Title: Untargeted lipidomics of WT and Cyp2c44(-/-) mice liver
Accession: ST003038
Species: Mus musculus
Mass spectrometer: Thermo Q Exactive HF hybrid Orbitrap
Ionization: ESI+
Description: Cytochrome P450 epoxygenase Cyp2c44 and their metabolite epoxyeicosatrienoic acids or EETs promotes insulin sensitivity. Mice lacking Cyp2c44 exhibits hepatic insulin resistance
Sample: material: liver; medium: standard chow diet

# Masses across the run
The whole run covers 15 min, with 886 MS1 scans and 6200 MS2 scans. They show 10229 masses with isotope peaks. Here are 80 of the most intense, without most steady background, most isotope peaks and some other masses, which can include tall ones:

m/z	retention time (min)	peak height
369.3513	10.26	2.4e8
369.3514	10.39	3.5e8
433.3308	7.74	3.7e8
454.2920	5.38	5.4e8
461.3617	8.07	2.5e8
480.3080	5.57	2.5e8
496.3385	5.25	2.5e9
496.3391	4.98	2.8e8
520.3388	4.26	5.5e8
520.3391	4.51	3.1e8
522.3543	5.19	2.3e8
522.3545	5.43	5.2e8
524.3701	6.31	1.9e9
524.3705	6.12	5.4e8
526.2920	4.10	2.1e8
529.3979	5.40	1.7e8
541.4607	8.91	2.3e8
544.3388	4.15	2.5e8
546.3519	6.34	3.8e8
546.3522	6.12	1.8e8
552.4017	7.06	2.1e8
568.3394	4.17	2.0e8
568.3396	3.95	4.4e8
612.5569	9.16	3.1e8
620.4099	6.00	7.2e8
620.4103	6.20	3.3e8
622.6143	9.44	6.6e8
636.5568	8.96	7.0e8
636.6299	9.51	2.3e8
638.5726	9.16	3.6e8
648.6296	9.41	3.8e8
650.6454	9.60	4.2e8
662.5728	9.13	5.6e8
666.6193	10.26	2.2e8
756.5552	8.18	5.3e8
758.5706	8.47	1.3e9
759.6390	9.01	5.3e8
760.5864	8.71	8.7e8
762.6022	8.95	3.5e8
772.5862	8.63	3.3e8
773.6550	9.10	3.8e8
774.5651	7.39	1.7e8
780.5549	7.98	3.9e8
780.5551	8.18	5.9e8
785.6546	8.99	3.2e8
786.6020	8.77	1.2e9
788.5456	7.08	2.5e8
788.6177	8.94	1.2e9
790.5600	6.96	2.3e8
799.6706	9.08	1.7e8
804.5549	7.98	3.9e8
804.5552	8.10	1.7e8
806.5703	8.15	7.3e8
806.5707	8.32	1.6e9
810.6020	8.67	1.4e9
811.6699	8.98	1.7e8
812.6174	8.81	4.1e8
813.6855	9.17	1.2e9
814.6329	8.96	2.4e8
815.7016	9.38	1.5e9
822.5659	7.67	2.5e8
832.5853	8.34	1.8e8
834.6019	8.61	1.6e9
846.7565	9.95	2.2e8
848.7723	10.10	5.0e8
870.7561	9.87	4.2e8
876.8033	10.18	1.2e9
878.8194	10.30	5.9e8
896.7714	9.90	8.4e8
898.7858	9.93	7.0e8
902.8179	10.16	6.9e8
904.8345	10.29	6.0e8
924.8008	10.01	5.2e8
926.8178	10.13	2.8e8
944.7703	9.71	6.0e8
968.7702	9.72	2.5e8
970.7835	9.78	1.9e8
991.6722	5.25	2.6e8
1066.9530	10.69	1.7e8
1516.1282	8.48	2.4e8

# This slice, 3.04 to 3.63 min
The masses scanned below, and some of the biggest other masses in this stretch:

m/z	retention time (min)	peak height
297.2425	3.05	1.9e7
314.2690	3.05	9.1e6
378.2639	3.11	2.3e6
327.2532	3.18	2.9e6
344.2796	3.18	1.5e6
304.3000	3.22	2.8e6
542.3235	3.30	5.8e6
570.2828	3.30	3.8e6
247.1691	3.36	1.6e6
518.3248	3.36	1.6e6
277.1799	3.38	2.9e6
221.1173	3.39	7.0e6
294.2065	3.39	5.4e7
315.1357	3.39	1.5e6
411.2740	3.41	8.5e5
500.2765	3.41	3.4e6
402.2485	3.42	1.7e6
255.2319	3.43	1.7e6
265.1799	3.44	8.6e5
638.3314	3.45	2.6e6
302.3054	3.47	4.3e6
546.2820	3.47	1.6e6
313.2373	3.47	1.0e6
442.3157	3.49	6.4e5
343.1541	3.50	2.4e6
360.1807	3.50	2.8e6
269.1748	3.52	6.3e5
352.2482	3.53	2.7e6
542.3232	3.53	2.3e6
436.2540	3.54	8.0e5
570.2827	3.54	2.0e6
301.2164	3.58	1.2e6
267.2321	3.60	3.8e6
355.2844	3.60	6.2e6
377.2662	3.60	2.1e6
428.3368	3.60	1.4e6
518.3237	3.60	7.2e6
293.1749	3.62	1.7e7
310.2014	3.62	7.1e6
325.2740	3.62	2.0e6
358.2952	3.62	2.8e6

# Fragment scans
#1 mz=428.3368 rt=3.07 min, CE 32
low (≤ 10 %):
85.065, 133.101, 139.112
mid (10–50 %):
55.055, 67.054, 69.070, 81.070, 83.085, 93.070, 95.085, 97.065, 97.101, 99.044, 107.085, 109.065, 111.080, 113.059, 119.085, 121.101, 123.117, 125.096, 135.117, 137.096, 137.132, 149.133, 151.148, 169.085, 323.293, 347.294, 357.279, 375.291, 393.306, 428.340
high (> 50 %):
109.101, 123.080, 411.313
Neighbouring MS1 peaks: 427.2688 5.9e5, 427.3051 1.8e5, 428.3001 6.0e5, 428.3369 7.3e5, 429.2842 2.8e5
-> Ion C24H46NO5+, likely [M+NH4]+ of C24H42O5; structure open. Estimated probability 0.96. The spectrum may be mixed.
Peak formulas, by exact mass:
55.055 = C4H7+
67.054 = C5H7+
69.070 = C5H9+
81.070 = C6H9+
83.085 = C6H11+
85.065 = C5H9O+
93.070 = C7H9+
95.085 = C7H11+
97.065 = C6H9O+
97.101 = C7H13+
99.044 = C5H7O2+
107.085 = C8H11+
109.065 = C7H9O+
109.101 = C8H13+
111.080 = C7H11O+
113.059 = C6H9O2+
119.085 = C9H11+
125.096 = C8H13O+
133.101 = C10H13+
135.117 = C10H15+
137.096 = C9H13O+
137.132 = C10H17+
139.112 = C9H15O+
149.133 = C11H17+
151.148 = C11H19+
169.085 = C9H13O3+
323.293 = C21H39O2+
347.294 = C23H39O2+
357.279 = C24H37O2+
375.291 = C24H39O3+
428.340 = C24H46NO5+ precursor

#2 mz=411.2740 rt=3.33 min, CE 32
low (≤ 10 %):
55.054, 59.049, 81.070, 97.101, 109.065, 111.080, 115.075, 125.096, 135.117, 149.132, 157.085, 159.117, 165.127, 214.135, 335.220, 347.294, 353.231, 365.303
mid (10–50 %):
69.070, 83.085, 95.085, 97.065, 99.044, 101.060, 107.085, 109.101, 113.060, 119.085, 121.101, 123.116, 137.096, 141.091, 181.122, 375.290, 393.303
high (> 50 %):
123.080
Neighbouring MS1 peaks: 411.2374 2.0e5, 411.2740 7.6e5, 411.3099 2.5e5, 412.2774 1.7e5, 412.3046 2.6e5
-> Ion formula probably C23H39O6+. Estimated probability 0.61.
Peak formulas, by exact mass:
55.054 = C4H7+
59.049 = C3H7O+
69.070 = C5H9+
81.070 = C6H9+
83.085 = C6H11+
95.085 = C7H11+
97.065 = C6H9O+
97.101 = C7H13+
99.044 = C5H7O2+
101.060 = C5H9O2+
107.085 = C8H11+
109.065 = C7H9O+
109.101 = C8H13+
111.080 = C7H11O+
113.060 = C6H9O2+
115.075 = C6H11O2+
119.085 = C9H11+
125.096 = C8H13O+
135.117 = C10H15+
137.096 = C9H13O+
141.091 = C8H13O2+
149.132 = C11H17+
157.085 = C8H13O3+
159.117 = C12H15+
165.127 = C11H17O+
181.122 = C11H17O2+
335.220 = C20H31O4+
353.231 = C20H33O5+

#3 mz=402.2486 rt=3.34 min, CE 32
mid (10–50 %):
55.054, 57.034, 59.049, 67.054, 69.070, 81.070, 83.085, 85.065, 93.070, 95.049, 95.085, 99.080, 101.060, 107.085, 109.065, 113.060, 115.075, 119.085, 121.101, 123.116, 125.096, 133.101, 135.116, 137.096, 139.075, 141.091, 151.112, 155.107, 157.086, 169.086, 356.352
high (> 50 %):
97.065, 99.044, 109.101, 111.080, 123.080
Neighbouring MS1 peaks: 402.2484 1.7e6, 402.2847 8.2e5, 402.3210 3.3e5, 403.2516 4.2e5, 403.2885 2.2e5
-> Ion formula probably C20H36NO7+. Estimated probability 0.76.
Peak formulas, by exact mass:
55.054 = C4H7+
57.034 = C3H5O+
59.049 = C3H7O+
67.054 = C5H7+
69.070 = C5H9+
81.070 = C6H9+
83.085 = C6H11+
85.065 = C5H9O+
93.070 = C7H9+
95.049 = C6H7O+
95.085 = C7H11+
97.065 = C6H9O+
99.044 = C5H7O2+
99.080 = C6H11O+
101.060 = C5H9O2+
107.085 = C8H11+
109.065 = C7H9O+
109.101 = C8H13+
111.080 = C7H11O+
113.060 = C6H9O2+
115.075 = C6H11O2+
119.085 = C9H11+
125.096 = C8H13O+
133.101 = C10H13+
135.116 = C10H15+
137.096 = C9H13O+
139.075 = C8H11O2+
141.091 = C8H13O2+
151.112 = C10H15O+
155.107 = C9H15O2+
157.086 = C8H13O3+
169.086 = C9H13O3+

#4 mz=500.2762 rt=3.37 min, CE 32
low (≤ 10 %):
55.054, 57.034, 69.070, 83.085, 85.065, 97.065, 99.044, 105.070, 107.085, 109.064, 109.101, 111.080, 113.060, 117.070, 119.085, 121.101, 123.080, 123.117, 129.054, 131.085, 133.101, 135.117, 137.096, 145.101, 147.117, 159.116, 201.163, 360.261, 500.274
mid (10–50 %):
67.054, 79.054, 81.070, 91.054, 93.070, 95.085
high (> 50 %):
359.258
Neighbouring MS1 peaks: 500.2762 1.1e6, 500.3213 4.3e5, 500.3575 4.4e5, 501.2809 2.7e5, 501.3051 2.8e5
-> Level 3: LPE 20:5 | C25H42NO7P | [M+H]+. Double-bond position and branching are not determined.
Peak formulas, by exact mass:
55.054 = C4H7+
57.034 = C3H5O+
67.054 = C5H7+
69.070 = C5H9+
79.054 = C6H7+
81.070 = C6H9+
91.054 = C7H7+
93.070 = C7H9+
95.085 = C7H11+
97.065 = C6H9O+
105.070 = C8H9+
107.085 = C8H11+
109.101 = C8H13+
117.070 = C9H9+
119.085 = C9H11+
131.085 = C10H11+
133.101 = C10H13+
145.101 = C11H13+
359.258 = C23H35O3+
500.274 = C25H43NO7P+ precursor

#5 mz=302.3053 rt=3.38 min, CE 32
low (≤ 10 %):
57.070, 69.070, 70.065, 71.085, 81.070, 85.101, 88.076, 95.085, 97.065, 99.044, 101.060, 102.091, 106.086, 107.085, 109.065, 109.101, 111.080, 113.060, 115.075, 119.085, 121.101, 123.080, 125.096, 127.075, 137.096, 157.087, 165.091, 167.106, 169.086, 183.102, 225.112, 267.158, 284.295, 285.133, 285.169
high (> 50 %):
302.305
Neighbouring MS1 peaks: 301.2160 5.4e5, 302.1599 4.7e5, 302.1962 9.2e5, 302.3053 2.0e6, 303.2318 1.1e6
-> Composition C18H40NO2+; not identified further. Estimated probability 1.00.
Peak formulas, by exact mass:
57.070 = C4H9+
69.070 = C5H9+
71.085 = C5H11+
81.070 = C6H9+
85.101 = C6H13+
95.085 = C7H11+
97.065 = C6H9O+
101.060 = C5H9O2+
107.085 = C8H11+
109.101 = C8H13+
111.080 = C7H11O+
115.075 = C6H11O2+
125.096 = C8H13O+
284.295 = C18H38NO+
302.305 = C18H40NO2+ precursor

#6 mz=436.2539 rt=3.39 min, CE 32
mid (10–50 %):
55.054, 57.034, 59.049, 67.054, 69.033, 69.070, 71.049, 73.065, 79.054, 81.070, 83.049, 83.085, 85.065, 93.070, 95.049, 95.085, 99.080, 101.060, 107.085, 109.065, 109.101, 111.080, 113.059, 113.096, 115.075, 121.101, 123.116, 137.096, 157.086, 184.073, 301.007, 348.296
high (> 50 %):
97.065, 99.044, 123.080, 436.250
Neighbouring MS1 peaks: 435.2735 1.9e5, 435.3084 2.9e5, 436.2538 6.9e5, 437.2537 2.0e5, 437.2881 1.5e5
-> Candidate ion formulas, none certain: C20H38NO9+, score 0.58. Under C20H38NO9+: assigned ions: 157.086 C8H13O3+, 137.096 C9H13O+, 115.075 C6H11O2+, 113.096 C7H13O+, 113.059 C6H9O2+, 111.080 C7H11O+, 109.101 C8H13+, 109.065 C7H9O+, 107.085 C8H11+, 101.060 C5H9O2+, 99.080 C6H11O+, 99.044 C5H7O2+, 97.065 C6H9O+, 95.085 C7H11+, 95.049 C6H7O+, 93.070 C7H9+, 85.065 C5H9O+, 83.085 C6H11+, 83.049 C5H7O+, 81.070 C6H9+, 79.054 C6H7+, 73.065 C4H9O+, 71.049 C4H7O+, 69.070 C5H9+, 69.033 C4H5O+, 67.054 C5H7+, 59.049 C3H7O+, 57.034 C3H5O+, 55.054 C4H7+. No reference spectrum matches. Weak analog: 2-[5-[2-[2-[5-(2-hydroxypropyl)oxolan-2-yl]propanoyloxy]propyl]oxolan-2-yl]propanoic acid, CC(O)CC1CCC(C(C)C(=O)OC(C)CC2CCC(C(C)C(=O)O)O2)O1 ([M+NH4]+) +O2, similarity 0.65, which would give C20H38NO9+.

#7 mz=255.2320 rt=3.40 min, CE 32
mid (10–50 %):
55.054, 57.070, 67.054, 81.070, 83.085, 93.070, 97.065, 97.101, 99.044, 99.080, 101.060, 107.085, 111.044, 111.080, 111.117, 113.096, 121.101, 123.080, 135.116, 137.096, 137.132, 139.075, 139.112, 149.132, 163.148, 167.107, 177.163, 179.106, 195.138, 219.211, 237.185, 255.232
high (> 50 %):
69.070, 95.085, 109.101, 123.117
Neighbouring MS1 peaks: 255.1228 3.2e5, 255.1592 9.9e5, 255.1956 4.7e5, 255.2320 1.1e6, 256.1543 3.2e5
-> Composition C16H31O2+; not identified further. Estimated probability 1.00.
Peak formulas, by exact mass:
55.054 = C4H7+
57.070 = C4H9+
67.054 = C5H7+
69.070 = C5H9+
81.070 = C6H9+
83.085 = C6H11+
93.070 = C7H9+
95.085 = C7H11+
97.065 = C6H9O+
97.101 = C7H13+
99.044 = C5H7O2+
99.080 = C6H11O+
101.060 = C5H9O2+
107.085 = C8H11+
109.101 = C8H13+
111.080 = C7H11O+
111.117 = C8H15+
113.096 = C7H13O+
135.116 = C10H15+
137.096 = C9H13O+
137.132 = C10H17+
139.112 = C9H15O+
177.163 = C13H21+
219.211 = C16H27+
255.232 = C16H31O2+ precursor

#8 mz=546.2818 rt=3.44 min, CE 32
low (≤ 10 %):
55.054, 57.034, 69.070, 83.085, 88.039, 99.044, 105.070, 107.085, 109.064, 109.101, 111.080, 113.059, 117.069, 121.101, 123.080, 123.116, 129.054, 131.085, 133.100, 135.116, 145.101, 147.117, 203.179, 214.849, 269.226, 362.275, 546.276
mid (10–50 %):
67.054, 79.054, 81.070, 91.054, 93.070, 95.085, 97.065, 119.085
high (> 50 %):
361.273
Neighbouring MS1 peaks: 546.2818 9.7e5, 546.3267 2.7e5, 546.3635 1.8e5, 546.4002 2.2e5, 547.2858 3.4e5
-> Composition C26H45NO9P+; not identified further. Estimated probability 0.99.
Peak formulas, by exact mass:
55.054 = C4H7+
57.034 = C3H5O+
67.054 = C5H7+
69.070 = C5H9+
79.054 = C6H7+
81.070 = C6H9+
83.085 = C6H11+
88.039 = C3H6NO2+
91.054 = C7H7+
93.070 = C7H9+
95.085 = C7H11+
97.065 = C6H9O+
99.044 = C5H7O2+
105.070 = C8H9+
107.085 = C8H11+
109.101 = C8H13+
119.085 = C9H11+
129.054 = C6H9O3+
131.085 = C10H11+
133.100 = C10H13+
203.179 = C15H23+
269.226 = C20H29+
361.273 = C23H37O3+
546.276 = C26H45NO9P+ precursor

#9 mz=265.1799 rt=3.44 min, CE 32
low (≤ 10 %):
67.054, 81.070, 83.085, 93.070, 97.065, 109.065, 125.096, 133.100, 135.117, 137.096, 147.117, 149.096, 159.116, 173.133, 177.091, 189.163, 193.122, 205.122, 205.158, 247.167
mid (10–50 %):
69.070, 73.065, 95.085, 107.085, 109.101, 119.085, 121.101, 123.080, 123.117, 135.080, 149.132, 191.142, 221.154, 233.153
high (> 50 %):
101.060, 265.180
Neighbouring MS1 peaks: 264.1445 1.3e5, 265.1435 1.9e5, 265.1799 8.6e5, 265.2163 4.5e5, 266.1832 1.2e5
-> Composition C16H25O3+; not identified further. Estimated probability 0.97.
Peak formulas, by exact mass:
67.054 = C5H7+
69.070 = C5H9+
73.065 = C4H9O+
81.070 = C6H9+
83.085 = C6H11+
93.070 = C7H9+
95.085 = C7H11+
97.065 = C6H9O+
101.060 = C5H9O2+
107.085 = C8H11+
109.065 = C7H9O+
109.101 = C8H13+
119.085 = C9H11+
125.096 = C8H13O+
133.100 = C10H13+
135.080 = C9H11O+
135.117 = C10H15+
137.096 = C9H13O+
147.117 = C11H15+
149.096 = C10H13O+
149.132 = C11H17+
159.116 = C12H15+
173.133 = C13H17+
177.091 = C11H13O2+
189.163 = C14H21+
191.142 = C13H19O+
193.122 = C12H17O2+
205.122 = C13H17O2+
205.158 = C14H21O+
221.154 = C14H21O2+
233.153 = C15H21O2+
247.167 = C16H23O2+
265.180 = C16H25O3+ precursor

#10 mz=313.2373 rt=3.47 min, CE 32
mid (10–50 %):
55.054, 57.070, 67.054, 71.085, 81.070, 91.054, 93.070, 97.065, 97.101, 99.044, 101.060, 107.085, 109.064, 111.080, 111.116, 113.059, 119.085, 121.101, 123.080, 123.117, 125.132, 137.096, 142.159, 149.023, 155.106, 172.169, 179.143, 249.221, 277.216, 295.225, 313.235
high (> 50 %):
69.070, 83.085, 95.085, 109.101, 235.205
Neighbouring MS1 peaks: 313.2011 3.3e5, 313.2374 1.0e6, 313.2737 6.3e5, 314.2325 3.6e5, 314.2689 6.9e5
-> Composition C18H33O4+; not identified further. Estimated probability 0.98.
Peak formulas, by exact mass:
55.054 = C4H7+
57.070 = C4H9+
67.054 = C5H7+
69.070 = C5H9+
71.085 = C5H11+
81.070 = C6H9+
83.085 = C6H11+
91.054 = C7H7+
93.070 = C7H9+
95.085 = C7H11+
97.065 = C6H9O+
97.101 = C7H13+
99.044 = C5H7O2+
101.060 = C5H9O2+
107.085 = C8H11+
109.064 = C7H9O+
109.101 = C8H13+
111.080 = C7H11O+
111.116 = C8H15+
113.059 = C6H9O2+
119.085 = C9H11+
125.132 = C9H17+
137.096 = C9H13O+
155.106 = C9H15O2+
179.143 = C12H19O+
235.205 = C16H27O+
249.221 = C17H29O+
277.216 = C18H29O2+
295.225 = C18H31O3+
313.235 = C18H33O4+ precursor

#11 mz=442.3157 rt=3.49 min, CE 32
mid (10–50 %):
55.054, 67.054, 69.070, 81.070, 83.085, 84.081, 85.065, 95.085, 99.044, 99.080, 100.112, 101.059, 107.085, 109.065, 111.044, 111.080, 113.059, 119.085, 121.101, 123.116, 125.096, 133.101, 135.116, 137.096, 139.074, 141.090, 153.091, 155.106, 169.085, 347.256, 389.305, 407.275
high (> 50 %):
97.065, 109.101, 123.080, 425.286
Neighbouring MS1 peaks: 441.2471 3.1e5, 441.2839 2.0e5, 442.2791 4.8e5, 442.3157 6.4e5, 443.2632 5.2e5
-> Ion formula probably C24H44NO6+. Estimated probability 0.89. The spectrum may be mixed.
Peak formulas, by exact mass:
55.054 = C4H7+
67.054 = C5H7+
69.070 = C5H9+
81.070 = C6H9+
83.085 = C6H11+
85.065 = C5H9O+
95.085 = C7H11+
97.065 = C6H9O+
99.044 = C5H7O2+
99.080 = C6H11O+
101.059 = C5H9O2+
107.085 = C8H11+
109.065 = C7H9O+
109.101 = C8H13+
111.044 = C6H7O2+
111.080 = C7H11O+
113.059 = C6H9O2+
119.085 = C9H11+
125.096 = C8H13O+
133.101 = C10H13+
135.116 = C10H15+
137.096 = C9H13O+
139.074 = C8H11O2+
141.090 = C8H13O2+
153.091 = C9H13O2+
155.106 = C9H15O2+
169.085 = C9H13O3+
347.256 = C22H35O3+
425.286 = C24H41O6+

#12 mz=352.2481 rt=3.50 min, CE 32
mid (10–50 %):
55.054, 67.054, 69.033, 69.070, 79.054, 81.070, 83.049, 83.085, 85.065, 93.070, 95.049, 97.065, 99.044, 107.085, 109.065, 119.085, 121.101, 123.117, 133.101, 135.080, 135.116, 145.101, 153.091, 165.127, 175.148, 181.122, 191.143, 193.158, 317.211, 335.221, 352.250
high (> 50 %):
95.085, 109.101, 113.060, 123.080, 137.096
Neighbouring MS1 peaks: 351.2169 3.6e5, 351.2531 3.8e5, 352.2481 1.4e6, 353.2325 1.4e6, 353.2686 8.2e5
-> Ion C20H34NO4+, likely [M+NH4]+ of C20H30O4; structure open. Estimated probability 0.98.
Peak formulas, by exact mass:
55.054 = C4H7+
67.054 = C5H7+
69.033 = C4H5O+
69.070 = C5H9+
79.054 = C6H7+
81.070 = C6H9+
83.049 = C5H7O+
83.085 = C6H11+
85.065 = C5H9O+
93.070 = C7H9+
95.049 = C6H7O+
95.085 = C7H11+
97.065 = C6H9O+
99.044 = C5H7O2+
107.085 = C8H11+
109.065 = C7H9O+
109.101 = C8H13+
113.060 = C6H9O2+
119.085 = C9H11+
133.101 = C10H13+
135.080 = C9H11O+
135.116 = C10H15+
137.096 = C9H13O+
145.101 = C11H13+
153.091 = C9H13O2+
165.127 = C11H17O+
175.148 = C13H19+
181.122 = C11H17O2+
191.143 = C13H19O+
193.158 = C13H21O+
317.211 = C20H29O3+
335.221 = C20H31O4+
352.250 = C20H34NO4+ precursor

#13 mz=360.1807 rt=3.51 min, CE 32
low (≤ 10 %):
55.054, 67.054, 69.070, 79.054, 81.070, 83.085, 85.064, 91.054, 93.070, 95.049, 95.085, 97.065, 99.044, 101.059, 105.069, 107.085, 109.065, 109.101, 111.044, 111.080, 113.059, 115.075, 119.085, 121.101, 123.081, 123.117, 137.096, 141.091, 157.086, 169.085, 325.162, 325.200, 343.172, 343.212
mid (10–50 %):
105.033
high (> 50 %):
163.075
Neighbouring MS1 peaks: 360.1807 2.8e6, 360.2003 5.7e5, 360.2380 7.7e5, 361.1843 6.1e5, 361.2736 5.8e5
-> [M+NH4]+ of C20H22O5; best candidate, uncertain: Di(propylene glycol) dibenzoate, CC(COCC(C)OC(=O)c1ccccc1)OC(=O)c1ccccc1. Estimated probability 0.60. Likely class: Benzene and substituted derivatives.
Possible structures for C20H22O5 [M+NH4]+ (probability):
0.60 Di(propylene glycol) dibenzoate, CC(COCC(C)OC(=O)c1ccccc1)OC(=O)c1ccccc1
0.14 2-(2-benzoyloxypropoxy)propyl benzoate, CC(COC(=O)c1ccccc1)OCC(C)OC(=O)c1ccccc1
0.06 2-(1-benzoyloxypropan-2-yloxy)propyl benzoate, CC(COC(=O)c1ccccc1)OC(C)COC(=O)c1ccccc1
0.04 3-(3-benzoyloxypropoxy)propyl benzoate, O=C(OCCCOCCCOC(=O)c1ccccc1)c1ccccc1
0.16 other
Peak formulas, by exact mass:
97.065 = C6H9O+
99.044 = C5H7O2+
105.033 = C7H5O+
163.075 = C10H11O2+

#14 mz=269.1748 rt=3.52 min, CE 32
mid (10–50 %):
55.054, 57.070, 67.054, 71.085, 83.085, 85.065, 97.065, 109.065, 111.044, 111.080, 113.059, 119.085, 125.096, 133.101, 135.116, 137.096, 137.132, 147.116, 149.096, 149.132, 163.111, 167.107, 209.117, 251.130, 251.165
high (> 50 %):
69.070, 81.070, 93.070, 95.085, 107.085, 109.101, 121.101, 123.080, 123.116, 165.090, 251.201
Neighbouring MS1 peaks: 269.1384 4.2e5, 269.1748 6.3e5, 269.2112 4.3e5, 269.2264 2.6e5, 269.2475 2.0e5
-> Composition C15H25O4+; not identified further. Estimated probability 1.00.
Peak formulas, by exact mass:
55.054 = C4H7+
57.070 = C4H9+
67.054 = C5H7+
69.070 = C5H9+
71.085 = C5H11+
81.070 = C6H9+
83.085 = C6H11+
85.065 = C5H9O+
93.070 = C7H9+
95.085 = C7H11+
97.065 = C6H9O+
107.085 = C8H11+
109.065 = C7H9O+
109.101 = C8H13+
111.044 = C6H7O2+
111.080 = C7H11O+
113.059 = C6H9O2+
119.085 = C9H11+
125.096 = C8H13O+
133.101 = C10H13+
135.116 = C10H15+
137.096 = C9H13O+
137.132 = C10H17+
147.116 = C11H15+
149.096 = C10H13O+
149.132 = C11H17+
163.111 = C11H15O+
165.090 = C10H13O2+
167.107 = C10H15O2+
209.117 = C12H17O3+
251.165 = C15H23O3+

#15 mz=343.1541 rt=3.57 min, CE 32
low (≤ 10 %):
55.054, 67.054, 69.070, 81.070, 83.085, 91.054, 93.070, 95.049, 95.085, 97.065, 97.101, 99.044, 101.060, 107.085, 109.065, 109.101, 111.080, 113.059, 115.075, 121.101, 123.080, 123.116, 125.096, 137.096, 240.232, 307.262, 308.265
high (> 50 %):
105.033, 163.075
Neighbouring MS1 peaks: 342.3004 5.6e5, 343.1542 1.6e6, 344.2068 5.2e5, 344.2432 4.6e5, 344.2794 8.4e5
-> Elutes with scan 13, and together they fit one molecule, C20H22O5, as [M+NH4]+ there and [M+H]+ here. [M+H]+ of C20H22O5; best candidate, uncertain: Di(propylene glycol) dibenzoate, CC(COCC(C)OC(=O)c1ccccc1)OC(=O)c1ccccc1. Estimated probability 0.59. Likely class: Benzene and substituted derivatives.
Possible structures for C20H22O5 [M+H]+ (probability):
0.59 Di(propylene glycol) dibenzoate, CC(COCC(C)OC(=O)c1ccccc1)OC(=O)c1ccccc1
0.11 2-(2-benzoyloxypropoxy)propyl benzoate, CC(COC(=O)c1ccccc1)OCC(C)OC(=O)c1ccccc1
0.10 3-(3-benzoyloxypropoxy)propyl benzoate, O=C(OCCCOCCCOC(=O)c1ccccc1)c1ccccc1
0.09 2-(1-benzoyloxypropan-2-yloxy)propyl benzoate, CC(COC(=O)c1ccccc1)OC(C)COC(=O)c1ccccc1
0.11 other
Peak formulas, by exact mass:
105.033 = C7H5O+
163.075 = C10H11O2+

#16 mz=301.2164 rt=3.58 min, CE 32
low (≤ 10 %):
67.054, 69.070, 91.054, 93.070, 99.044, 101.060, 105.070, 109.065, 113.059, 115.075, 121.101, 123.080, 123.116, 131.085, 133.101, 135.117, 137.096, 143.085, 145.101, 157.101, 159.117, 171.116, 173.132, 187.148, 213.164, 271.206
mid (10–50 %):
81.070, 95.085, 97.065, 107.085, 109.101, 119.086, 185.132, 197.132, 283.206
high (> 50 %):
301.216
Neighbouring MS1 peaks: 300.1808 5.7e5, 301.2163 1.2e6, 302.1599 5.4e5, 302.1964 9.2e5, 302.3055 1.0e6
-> Composition C20H29O2+; not identified further. Estimated probability 1.00.
Peak formulas, by exact mass:
67.054 = C5H7+
69.070 = C5H9+
81.070 = C6H9+
91.054 = C7H7+
93.070 = C7H9+
95.085 = C7H11+
97.065 = C6H9O+
99.044 = C5H7O2+
101.060 = C5H9O2+
105.070 = C8H9+
107.085 = C8H11+
109.065 = C7H9O+
109.101 = C8H13+
113.059 = C6H9O2+
115.075 = C6H11O2+
119.086 = C9H11+
131.085 = C10H11+
133.101 = C10H13+
135.117 = C10H15+
137.096 = C9H13O+
143.085 = C11H11+
145.101 = C11H13+
157.101 = C12H13+
159.117 = C12H15+
171.116 = C13H15+
173.132 = C13H17+
185.132 = C14H17+
187.148 = C14H19+
197.132 = C15H17+
213.164 = C16H21+
271.206 = C19H27O+
283.206 = C20H27O+
301.216 = C20H29O2+ precursor

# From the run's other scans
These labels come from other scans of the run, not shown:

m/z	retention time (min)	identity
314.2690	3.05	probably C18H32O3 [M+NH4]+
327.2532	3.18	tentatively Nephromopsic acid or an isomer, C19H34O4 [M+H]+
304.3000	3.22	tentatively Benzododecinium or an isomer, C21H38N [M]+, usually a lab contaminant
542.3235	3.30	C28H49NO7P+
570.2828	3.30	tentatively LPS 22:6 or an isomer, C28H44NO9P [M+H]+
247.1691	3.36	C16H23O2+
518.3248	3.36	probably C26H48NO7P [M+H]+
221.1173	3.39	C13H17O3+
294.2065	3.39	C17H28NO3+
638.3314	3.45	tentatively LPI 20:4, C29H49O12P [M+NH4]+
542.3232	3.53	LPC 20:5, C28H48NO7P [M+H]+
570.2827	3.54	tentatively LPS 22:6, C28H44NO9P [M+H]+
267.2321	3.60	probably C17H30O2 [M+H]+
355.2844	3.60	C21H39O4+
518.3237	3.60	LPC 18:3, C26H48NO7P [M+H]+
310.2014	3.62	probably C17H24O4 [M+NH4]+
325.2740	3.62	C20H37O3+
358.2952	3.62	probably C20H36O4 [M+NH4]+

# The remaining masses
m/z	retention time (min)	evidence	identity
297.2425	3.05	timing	probably [M+H]+ of the molecule that gives 314.2690 (C18H32O3)
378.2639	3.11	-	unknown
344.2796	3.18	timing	probably [M+NH4]+ of the molecule that gives 327.2532 (tentatively Nephromopsic acid or an isomer)
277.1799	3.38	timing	probably [M+H]+ of the molecule that gives 294.2065 (C17H24O3)
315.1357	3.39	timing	probably [M+K]+ of the molecule that gives 294.2065 (C17H24O3)
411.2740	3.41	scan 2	tentatively C23H39O6+
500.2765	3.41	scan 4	LPE 20:5, C25H42NO7P [M+H]+
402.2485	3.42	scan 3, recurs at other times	tentatively C20H36NO7+ (perhaps background, or a peak's tail)
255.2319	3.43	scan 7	C16H31O2+
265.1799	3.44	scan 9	C16H25O3+
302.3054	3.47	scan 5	C18H40NO2+
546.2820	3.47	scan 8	C26H45NO9P+
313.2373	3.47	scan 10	C18H33O4+
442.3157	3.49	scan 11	tentatively C24H44NO6+ (the spectrum may be mixed)
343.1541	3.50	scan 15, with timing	probably [M+H]+ of the molecule that gives 360.1807 (tentatively Di(propylene glycol) dibenzoate), usually a lab contaminant
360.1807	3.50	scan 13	tentatively Di(propylene glycol) dibenzoate, C20H22O5 [M+NH4]+, usually a lab contaminant
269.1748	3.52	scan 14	C15H25O4+
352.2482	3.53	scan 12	probably C20H30O4 [M+NH4]+
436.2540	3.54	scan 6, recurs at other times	unknown (perhaps background, or a peak's tail)
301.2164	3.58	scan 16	C20H29O2+
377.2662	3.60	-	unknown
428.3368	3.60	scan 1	probably C24H42O5 [M+NH4]+ (the spectrum may be mixed)
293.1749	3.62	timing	probably [M+H]+ of the molecule that gives 310.2014 (C17H24O4)

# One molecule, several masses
- At 3.05 min, 2 masses probably come from one molecule, C18H32O3: 314.2690 [M+NH4]+ and 297.2425 [M+H]+.
- At 3.18 min, 2 masses probably come from one molecule, tentatively Nephromopsic acid or an isomer (C19H34O4): 327.2532 [M+H]+ and 344.2796 [M+NH4]+.
- At 3.39 min, 3 masses probably come from one molecule, C17H24O3: 294.2065 [M+NH4]+, 277.1799 [M+H]+ and 315.1357 [M+K]+.
- At 3.50 min, 2 masses probably come from one molecule, tentatively Di(propylene glycol) dibenzoate (C20H22O5), usually a lab contaminant: 360.1807 [M+NH4]+ and 343.1541 [M+H]+.
- At 3.62 min, 2 masses probably come from one molecule, C17H24O4: 310.2014 [M+NH4]+ and 293.1749 [M+H]+.